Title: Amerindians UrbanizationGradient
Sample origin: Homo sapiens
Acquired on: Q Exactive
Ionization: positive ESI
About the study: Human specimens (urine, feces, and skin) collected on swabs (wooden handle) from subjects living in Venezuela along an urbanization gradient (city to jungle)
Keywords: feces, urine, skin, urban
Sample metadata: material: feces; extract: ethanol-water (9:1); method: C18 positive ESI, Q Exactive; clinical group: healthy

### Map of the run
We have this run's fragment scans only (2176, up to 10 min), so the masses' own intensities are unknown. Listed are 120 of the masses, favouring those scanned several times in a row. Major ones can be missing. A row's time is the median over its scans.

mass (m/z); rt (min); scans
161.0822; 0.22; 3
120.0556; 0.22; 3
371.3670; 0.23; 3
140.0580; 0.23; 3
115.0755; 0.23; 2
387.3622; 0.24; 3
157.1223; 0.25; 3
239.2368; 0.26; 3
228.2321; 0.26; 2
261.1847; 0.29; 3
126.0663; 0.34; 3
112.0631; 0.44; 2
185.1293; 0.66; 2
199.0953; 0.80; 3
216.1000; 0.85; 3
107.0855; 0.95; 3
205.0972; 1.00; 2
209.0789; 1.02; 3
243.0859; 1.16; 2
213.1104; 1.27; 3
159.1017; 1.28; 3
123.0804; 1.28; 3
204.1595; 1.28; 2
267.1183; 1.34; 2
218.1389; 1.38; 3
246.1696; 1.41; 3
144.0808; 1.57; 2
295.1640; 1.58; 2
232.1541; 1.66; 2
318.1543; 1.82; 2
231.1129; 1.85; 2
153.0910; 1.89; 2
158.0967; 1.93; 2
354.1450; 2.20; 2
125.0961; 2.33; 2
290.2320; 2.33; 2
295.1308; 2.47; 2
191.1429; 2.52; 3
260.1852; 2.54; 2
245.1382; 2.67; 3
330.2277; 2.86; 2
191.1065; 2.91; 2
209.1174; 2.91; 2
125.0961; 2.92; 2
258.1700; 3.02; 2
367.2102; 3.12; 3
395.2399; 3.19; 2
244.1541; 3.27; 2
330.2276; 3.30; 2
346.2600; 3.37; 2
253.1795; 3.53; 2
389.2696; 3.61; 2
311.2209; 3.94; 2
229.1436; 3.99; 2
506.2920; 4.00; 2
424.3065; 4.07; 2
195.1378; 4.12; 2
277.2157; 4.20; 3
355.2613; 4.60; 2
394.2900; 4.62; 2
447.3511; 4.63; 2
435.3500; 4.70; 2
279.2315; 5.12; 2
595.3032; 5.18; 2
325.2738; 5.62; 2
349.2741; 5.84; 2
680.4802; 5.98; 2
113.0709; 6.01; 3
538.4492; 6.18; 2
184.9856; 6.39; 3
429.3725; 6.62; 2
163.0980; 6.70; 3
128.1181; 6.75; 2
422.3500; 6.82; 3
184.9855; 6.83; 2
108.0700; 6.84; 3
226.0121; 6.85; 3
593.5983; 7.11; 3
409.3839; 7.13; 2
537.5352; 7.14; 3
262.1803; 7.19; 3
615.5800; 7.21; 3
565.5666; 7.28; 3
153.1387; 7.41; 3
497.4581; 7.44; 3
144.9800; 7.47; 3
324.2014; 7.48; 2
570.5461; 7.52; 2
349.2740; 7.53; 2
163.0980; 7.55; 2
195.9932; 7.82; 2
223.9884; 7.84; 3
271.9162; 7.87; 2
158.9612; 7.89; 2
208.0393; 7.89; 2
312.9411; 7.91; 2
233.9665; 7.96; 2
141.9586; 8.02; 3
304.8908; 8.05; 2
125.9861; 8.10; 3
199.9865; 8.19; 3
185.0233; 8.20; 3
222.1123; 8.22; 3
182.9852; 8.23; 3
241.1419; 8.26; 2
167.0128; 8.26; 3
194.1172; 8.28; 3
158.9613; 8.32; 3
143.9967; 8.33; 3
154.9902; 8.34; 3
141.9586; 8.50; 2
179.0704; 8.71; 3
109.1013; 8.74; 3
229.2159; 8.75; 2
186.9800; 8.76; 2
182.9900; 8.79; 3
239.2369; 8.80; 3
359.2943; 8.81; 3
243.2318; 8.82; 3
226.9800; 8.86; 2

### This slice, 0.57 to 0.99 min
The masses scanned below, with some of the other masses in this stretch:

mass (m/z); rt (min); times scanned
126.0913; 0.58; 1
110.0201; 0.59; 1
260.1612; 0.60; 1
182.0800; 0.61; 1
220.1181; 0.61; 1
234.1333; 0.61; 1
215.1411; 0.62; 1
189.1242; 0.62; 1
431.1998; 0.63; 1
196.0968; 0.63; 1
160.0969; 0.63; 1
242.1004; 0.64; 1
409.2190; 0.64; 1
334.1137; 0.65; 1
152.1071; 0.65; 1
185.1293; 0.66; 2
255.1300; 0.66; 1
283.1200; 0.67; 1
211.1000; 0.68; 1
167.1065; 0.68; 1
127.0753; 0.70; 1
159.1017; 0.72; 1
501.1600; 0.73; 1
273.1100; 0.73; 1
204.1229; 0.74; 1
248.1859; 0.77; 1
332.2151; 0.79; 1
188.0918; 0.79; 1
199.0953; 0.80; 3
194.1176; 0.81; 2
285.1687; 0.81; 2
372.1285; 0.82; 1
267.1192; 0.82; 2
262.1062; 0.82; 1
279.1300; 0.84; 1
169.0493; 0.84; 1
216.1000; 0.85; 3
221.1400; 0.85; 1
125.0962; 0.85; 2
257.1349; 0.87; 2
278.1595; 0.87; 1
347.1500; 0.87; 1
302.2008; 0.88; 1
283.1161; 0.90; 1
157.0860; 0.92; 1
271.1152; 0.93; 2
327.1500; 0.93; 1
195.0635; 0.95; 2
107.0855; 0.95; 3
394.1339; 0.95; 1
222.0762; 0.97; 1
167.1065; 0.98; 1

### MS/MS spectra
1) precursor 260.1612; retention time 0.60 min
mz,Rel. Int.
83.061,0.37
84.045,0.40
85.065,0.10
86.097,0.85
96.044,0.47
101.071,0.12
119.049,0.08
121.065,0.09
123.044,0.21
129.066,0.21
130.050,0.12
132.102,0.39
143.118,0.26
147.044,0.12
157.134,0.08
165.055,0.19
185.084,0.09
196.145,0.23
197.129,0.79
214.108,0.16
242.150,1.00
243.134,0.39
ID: Fragments: 242.150 C11H20N3O3+, 86.097 C5H12N+. Likely formula C11H21N3O4 ([M+H]+, ion C11H22N3O4+). Confidence 0.95. Class: Carboxylic acids and derivatives.
Possible structures for C11H21N3O4 [M+H]+ (probability):
  Gln-Ile, CCC(C)C(NC(=O)C(N)CCC(N)=O)C(=O)O (0.10)
  Gln-Leu, CC(C)CC(NC(=O)C(N)CCC(N)=O)C(=O)O (0.06)
  none of these (0.84)

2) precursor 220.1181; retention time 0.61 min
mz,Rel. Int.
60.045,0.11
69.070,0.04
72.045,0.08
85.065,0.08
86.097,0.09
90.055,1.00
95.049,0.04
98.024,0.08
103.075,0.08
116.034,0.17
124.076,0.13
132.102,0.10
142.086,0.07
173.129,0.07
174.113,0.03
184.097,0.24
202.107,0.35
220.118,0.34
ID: Losses: H2O (water) to 202.107, H4O2 (two waters) to 184.097. pantothenic acid, C9H17NO5, [M+H]+, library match (level 2). SMILES O=C(NCCC(=O)O)C(O)C(C)(C)CO

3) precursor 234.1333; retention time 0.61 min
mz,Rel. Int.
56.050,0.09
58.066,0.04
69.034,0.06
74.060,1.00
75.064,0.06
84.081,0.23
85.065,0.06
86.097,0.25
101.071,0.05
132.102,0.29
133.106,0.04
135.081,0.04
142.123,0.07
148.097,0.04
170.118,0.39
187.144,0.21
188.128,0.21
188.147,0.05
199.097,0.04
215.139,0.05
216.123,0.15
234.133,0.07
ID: Fragment formulas: 170.118 C9H16NO2+, 132.102 C6H14NO2+, 86.097 C5H12N+, 74.060 C3H8NO+. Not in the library, but it fragments like Thr-Ile (CCC(C)C(NC(=O)C(N)C(C)O)C(=O)O) offset by +0.9840 = +O -HN. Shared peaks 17, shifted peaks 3. Ion C10H20NO5+, neutral C10H19NO5. The link is tentative.

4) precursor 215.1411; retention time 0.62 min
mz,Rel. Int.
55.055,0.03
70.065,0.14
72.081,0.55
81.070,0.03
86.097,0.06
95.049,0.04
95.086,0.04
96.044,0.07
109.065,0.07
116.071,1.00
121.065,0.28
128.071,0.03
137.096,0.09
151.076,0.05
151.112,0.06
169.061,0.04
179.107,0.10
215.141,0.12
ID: Assigned ions: 121.065 C8H9O+, 116.071 C5H10NO2+, 72.081 C4H10N+, 70.065 C4H8N+. Likely formula C10H18N2O3 ([M+H]+, ion C10H19N2O3+). Confidence 0.96. Class: Carboxylic acids and derivatives.

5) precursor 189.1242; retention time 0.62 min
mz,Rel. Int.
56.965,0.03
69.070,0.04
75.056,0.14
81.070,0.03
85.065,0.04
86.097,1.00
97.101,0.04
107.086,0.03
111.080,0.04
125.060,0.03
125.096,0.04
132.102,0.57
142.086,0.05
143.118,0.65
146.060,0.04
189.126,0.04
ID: Likely formula C8H16N2O3 ([M+H]+, ion C8H17N2O3+). Confidence 0.94.
Possible structures for C8H16N2O3 [M+H]+ (probability):
  Gly-Ile, CCC(C)C(NC(=O)CN)C(=O)O (0.15)
  Gly-Leu, CC(C)CC(NC(=O)CN)C(=O)O (0.12)
  none of these (0.73)

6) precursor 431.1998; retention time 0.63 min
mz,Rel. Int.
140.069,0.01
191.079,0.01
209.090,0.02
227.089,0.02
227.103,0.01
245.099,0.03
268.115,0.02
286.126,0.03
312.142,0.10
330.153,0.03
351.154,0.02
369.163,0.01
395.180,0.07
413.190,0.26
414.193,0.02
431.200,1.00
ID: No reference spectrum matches. Ranked ion formulas (unconfirmed): C17H32N2NaO9+ 0.17. Neutral losses: H2O to 413.190, 2 H2O to 395.180.

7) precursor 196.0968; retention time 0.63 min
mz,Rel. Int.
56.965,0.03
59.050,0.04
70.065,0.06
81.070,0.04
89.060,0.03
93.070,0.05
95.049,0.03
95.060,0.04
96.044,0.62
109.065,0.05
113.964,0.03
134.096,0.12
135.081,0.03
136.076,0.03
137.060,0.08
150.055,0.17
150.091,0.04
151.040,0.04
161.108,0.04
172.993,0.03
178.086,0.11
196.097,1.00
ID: Peaks explained: 178.086 C10H12NO2+, 150.055 C8H8NO2+, 134.096 C9H12N+, 96.044 C5H6NO+. Ion formula C10H14NO3+; adduct and structure open. Confidence 1.00.

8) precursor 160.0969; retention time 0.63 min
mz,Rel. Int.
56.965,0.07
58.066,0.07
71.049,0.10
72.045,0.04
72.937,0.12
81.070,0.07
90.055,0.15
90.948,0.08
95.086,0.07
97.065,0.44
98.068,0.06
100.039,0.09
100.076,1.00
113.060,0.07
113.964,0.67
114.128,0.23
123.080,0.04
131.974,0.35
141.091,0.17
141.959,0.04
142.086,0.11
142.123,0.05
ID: Likely formula C7H13NO3 ([M+H]+, ion C7H14NO3+). Confidence 0.91.

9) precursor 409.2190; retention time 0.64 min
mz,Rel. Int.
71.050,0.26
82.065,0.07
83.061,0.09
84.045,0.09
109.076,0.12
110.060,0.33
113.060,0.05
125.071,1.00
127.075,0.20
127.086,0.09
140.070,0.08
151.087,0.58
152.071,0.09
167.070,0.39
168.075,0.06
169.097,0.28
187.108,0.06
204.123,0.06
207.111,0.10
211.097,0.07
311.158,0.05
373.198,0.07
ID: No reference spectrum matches. Ranked ion formulas (unconfirmed): C17H33N2O9+ 0.50. Under C17H33N2O9+: peaks explained: 151.087 C8H11N2O+, 125.071 C6H9N2O+.

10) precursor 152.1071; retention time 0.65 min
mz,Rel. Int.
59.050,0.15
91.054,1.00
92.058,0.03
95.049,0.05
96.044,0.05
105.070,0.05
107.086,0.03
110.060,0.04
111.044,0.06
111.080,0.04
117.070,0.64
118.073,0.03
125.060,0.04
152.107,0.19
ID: Peaks explained: 117.070 C9H9+, 105.070 C8H9+, 96.044 C5H6NO+, 95.049 C6H7O+, 91.054 C7H7+, 59.050 C3H7O+. Ion formula C9H14NO+; adduct and structure open. Confidence 1.00.

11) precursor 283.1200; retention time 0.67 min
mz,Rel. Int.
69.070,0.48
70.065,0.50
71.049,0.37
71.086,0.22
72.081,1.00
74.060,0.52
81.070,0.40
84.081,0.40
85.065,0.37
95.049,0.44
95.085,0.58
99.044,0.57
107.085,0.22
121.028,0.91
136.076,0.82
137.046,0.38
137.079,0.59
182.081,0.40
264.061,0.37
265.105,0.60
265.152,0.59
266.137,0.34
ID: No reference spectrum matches. No confident formula. Small ions: 95.085 C7H11+, 74.060 C3H8NO+, 72.081 C4H10N+, 70.065 C4H8N+, 69.070 C5H9+. Commonly read as 70.065 (proline immonium), though other structures fit.

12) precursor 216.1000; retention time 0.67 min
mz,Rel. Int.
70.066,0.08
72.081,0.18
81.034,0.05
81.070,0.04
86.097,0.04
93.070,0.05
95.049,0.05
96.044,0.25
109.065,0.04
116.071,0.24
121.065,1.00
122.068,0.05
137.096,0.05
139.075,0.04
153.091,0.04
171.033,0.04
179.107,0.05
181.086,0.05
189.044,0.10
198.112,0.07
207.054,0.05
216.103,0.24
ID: Fragments: 121.065 C8H9O+, 116.071 C5H10NO2+, 96.044 C5H6NO+. Ion formula C13H14NO2+; adduct and structure open. Confidence 1.00.

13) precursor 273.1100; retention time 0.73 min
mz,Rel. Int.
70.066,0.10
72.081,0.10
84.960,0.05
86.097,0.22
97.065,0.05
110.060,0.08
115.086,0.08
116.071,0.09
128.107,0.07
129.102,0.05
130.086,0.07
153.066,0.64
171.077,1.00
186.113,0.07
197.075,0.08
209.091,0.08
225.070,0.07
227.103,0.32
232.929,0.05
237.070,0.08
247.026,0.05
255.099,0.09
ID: Fragment formulas: 171.077 C7H11N2O3+, 153.066 C7H9N2O2+. Likely formula C11H16N2O6 ([M+H]+, ion C11H17N2O6+). Confidence 0.94.

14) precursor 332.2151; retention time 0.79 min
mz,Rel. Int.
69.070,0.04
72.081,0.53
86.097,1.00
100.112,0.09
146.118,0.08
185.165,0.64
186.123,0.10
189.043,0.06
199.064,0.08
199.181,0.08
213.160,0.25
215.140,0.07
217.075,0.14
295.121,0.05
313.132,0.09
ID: Peaks explained: 185.165 C10H21N2O+, 86.097 C5H12N+, 72.081 C4H10N+. Likely formula C15H29N3O5 ([M+H]+, ion C15H30N3O5+). Confidence 0.96.
Possible structures for C15H29N3O5 [M+H]+ (probability):
  Leu-Val-Thr, CC(C)CC(N)C(=O)NC(C(=O)NC(C(=O)O)C(C)O)C(C)C (0.09)
  Ile-Val-Thr, CCC(C)C(N)C(=O)NC(C(=O)NC(C(=O)O)C(C)O)C(C)C (0.03)
  none of these (0.88)

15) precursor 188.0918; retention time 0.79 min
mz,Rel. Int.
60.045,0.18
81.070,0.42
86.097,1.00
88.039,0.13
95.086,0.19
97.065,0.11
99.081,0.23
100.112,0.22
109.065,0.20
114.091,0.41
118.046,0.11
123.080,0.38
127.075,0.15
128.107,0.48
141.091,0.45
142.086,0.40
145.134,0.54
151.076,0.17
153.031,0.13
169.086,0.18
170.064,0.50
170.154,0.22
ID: Fragment formulas: 114.091 C6H12NO+, 86.097 C5H12N+, 81.070 C6H9+. Likely formula C8H13NO4 ([M+H]+, ion C8H14NO4+). Confidence 0.80.

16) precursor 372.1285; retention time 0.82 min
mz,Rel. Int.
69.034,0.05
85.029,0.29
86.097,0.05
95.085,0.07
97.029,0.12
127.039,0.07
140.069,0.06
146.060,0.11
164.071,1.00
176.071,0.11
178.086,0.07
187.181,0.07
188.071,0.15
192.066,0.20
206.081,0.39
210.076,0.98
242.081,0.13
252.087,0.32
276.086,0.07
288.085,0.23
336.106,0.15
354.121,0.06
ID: Peaks explained: 210.076 C10H12NO4+, 206.081 C11H12NO3+, 164.071 C9H10NO2+. Ion formula C16H22NO9+; adduct and structure open. Confidence 0.98.

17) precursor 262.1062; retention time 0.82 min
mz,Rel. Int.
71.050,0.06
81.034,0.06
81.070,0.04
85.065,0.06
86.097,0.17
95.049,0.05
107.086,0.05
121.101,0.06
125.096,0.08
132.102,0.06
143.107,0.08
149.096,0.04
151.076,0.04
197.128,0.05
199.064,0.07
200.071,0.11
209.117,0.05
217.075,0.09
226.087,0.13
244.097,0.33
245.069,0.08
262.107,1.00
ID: Ion formula probably C14H16NO4+. Confidence 0.53.

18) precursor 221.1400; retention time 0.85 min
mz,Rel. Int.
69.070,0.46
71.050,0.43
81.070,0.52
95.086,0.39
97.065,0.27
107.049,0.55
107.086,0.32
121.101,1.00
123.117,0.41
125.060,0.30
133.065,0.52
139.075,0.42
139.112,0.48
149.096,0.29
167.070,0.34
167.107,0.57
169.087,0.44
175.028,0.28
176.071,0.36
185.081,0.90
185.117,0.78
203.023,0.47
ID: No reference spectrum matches. No confident formula. Small ions: 69.070 C5H9+.

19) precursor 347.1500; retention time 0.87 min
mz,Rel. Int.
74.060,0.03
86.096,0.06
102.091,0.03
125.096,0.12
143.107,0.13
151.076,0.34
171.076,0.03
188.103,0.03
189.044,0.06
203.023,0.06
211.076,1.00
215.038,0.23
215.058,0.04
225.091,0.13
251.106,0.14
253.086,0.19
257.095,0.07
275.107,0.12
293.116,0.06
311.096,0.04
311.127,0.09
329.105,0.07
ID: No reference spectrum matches. Ranked ion formulas (unconfirmed): C20H19N4O2+ 0.32. Small ions: 86.096 C5H12N+.

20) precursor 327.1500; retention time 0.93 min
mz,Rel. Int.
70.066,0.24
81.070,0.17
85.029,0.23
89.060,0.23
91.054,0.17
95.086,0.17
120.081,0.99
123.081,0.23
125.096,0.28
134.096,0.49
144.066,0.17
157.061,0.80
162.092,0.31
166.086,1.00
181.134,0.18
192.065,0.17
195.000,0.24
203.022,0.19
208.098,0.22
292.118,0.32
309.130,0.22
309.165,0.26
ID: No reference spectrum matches. No confident formula. Small ions: 134.096 C9H12N+, 120.081 C8H10N+, 89.060 C4H9O2+, 85.029 C4H5O2+, 70.066 C4H8N+. Commonly read as 120.081 (phenylalanine immonium), 89.060 (polyethylene glycol unit), 70.066 (proline immonium), though other structures fit.

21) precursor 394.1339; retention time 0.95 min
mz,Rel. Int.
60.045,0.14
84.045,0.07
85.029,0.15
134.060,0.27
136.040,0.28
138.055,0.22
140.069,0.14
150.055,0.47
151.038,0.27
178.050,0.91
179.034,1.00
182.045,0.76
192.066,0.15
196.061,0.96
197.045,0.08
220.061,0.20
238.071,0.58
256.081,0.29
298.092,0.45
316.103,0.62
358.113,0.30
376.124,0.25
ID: Assigned product ions: 196.061 C9H10NO4+, 182.045 C8H8NO4+, 179.034 C9H7O4+, 178.050 C9H8NO3+. Likely formula C15H23NO11 ([M+H]+, ion C15H24NO11+). Confidence 0.99.
Possible structures for C15H23NO11 [M+H]+ (probability):
  CC(=O)NC1C(O)CC(O)(C(=O)O)OC1C(OC(C)=O)C(O)COC(C)=O (0.24)
  CC(=O)NC1C(O)CC(O)(C(=O)O)OC1C(O)C(COC(C)=O)OC(C)=O (0.07)
  CC(=O)NC(C(O)CC(=O)C(=O)O)C(O)C(OC(C)=O)C(O)COC(C)=O (0.04)
  none of these (0.65)

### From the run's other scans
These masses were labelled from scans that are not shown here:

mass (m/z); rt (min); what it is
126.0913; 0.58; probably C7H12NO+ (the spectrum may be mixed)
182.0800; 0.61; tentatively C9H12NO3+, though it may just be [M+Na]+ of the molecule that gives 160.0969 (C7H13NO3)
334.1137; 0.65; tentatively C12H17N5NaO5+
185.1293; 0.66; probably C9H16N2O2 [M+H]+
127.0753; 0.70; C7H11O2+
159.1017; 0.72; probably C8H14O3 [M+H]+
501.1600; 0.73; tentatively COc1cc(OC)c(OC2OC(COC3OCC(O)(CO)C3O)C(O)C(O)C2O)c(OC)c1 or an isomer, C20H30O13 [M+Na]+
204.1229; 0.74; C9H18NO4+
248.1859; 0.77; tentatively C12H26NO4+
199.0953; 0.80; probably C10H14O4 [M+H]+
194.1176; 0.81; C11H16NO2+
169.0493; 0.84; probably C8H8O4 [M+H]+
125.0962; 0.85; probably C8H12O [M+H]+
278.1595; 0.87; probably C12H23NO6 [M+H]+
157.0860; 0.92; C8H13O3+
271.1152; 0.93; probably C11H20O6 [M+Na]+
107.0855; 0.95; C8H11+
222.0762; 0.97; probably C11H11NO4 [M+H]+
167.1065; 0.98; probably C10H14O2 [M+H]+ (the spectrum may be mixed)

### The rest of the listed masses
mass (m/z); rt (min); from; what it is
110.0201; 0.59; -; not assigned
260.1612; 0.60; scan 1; probably C11H21N3O4 [M+H]+
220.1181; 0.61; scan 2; putatively pantothenic acid, C9H17NO5 [M+H]+
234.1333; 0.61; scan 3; C10H20NO5+
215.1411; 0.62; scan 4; probably C10H18N2O3 [M+H]+
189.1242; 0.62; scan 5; probably C8H16N2O3 [M+H]+
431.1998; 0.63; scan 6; not assigned
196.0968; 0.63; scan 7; C10H14NO3+
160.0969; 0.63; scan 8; probably C7H13NO3 [M+H]+
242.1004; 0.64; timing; probably [M+Na]+ of the molecule that gives 220.1181 (putatively pantothenic acid)
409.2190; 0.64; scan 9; not assigned
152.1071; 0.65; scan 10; C9H14NO+
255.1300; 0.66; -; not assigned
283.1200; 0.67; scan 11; not assigned
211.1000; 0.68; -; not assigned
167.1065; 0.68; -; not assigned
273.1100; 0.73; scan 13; probably C11H16N2O6 [M+H]+
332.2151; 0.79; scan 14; probably C15H29N3O5 [M+H]+
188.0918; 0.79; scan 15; probably C8H13NO4 [M+H]+
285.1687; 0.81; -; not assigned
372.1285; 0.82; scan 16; C16H22NO9+
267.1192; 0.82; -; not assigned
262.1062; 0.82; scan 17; tentatively C14H16NO4+
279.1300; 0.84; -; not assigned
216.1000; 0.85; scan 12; C13H14NO2+
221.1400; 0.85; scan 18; not assigned
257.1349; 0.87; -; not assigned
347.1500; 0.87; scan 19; not assigned
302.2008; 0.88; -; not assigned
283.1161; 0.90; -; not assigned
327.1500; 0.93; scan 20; not assigned
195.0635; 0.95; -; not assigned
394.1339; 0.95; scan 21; probably C15H23NO11 [M+H]+

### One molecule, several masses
- At 0.61 min, 2 masses probably come from one molecule, putatively pantothenic acid (C9H17NO5): 220.1181 [M+H]+ and 242.1004 [M+Na]+.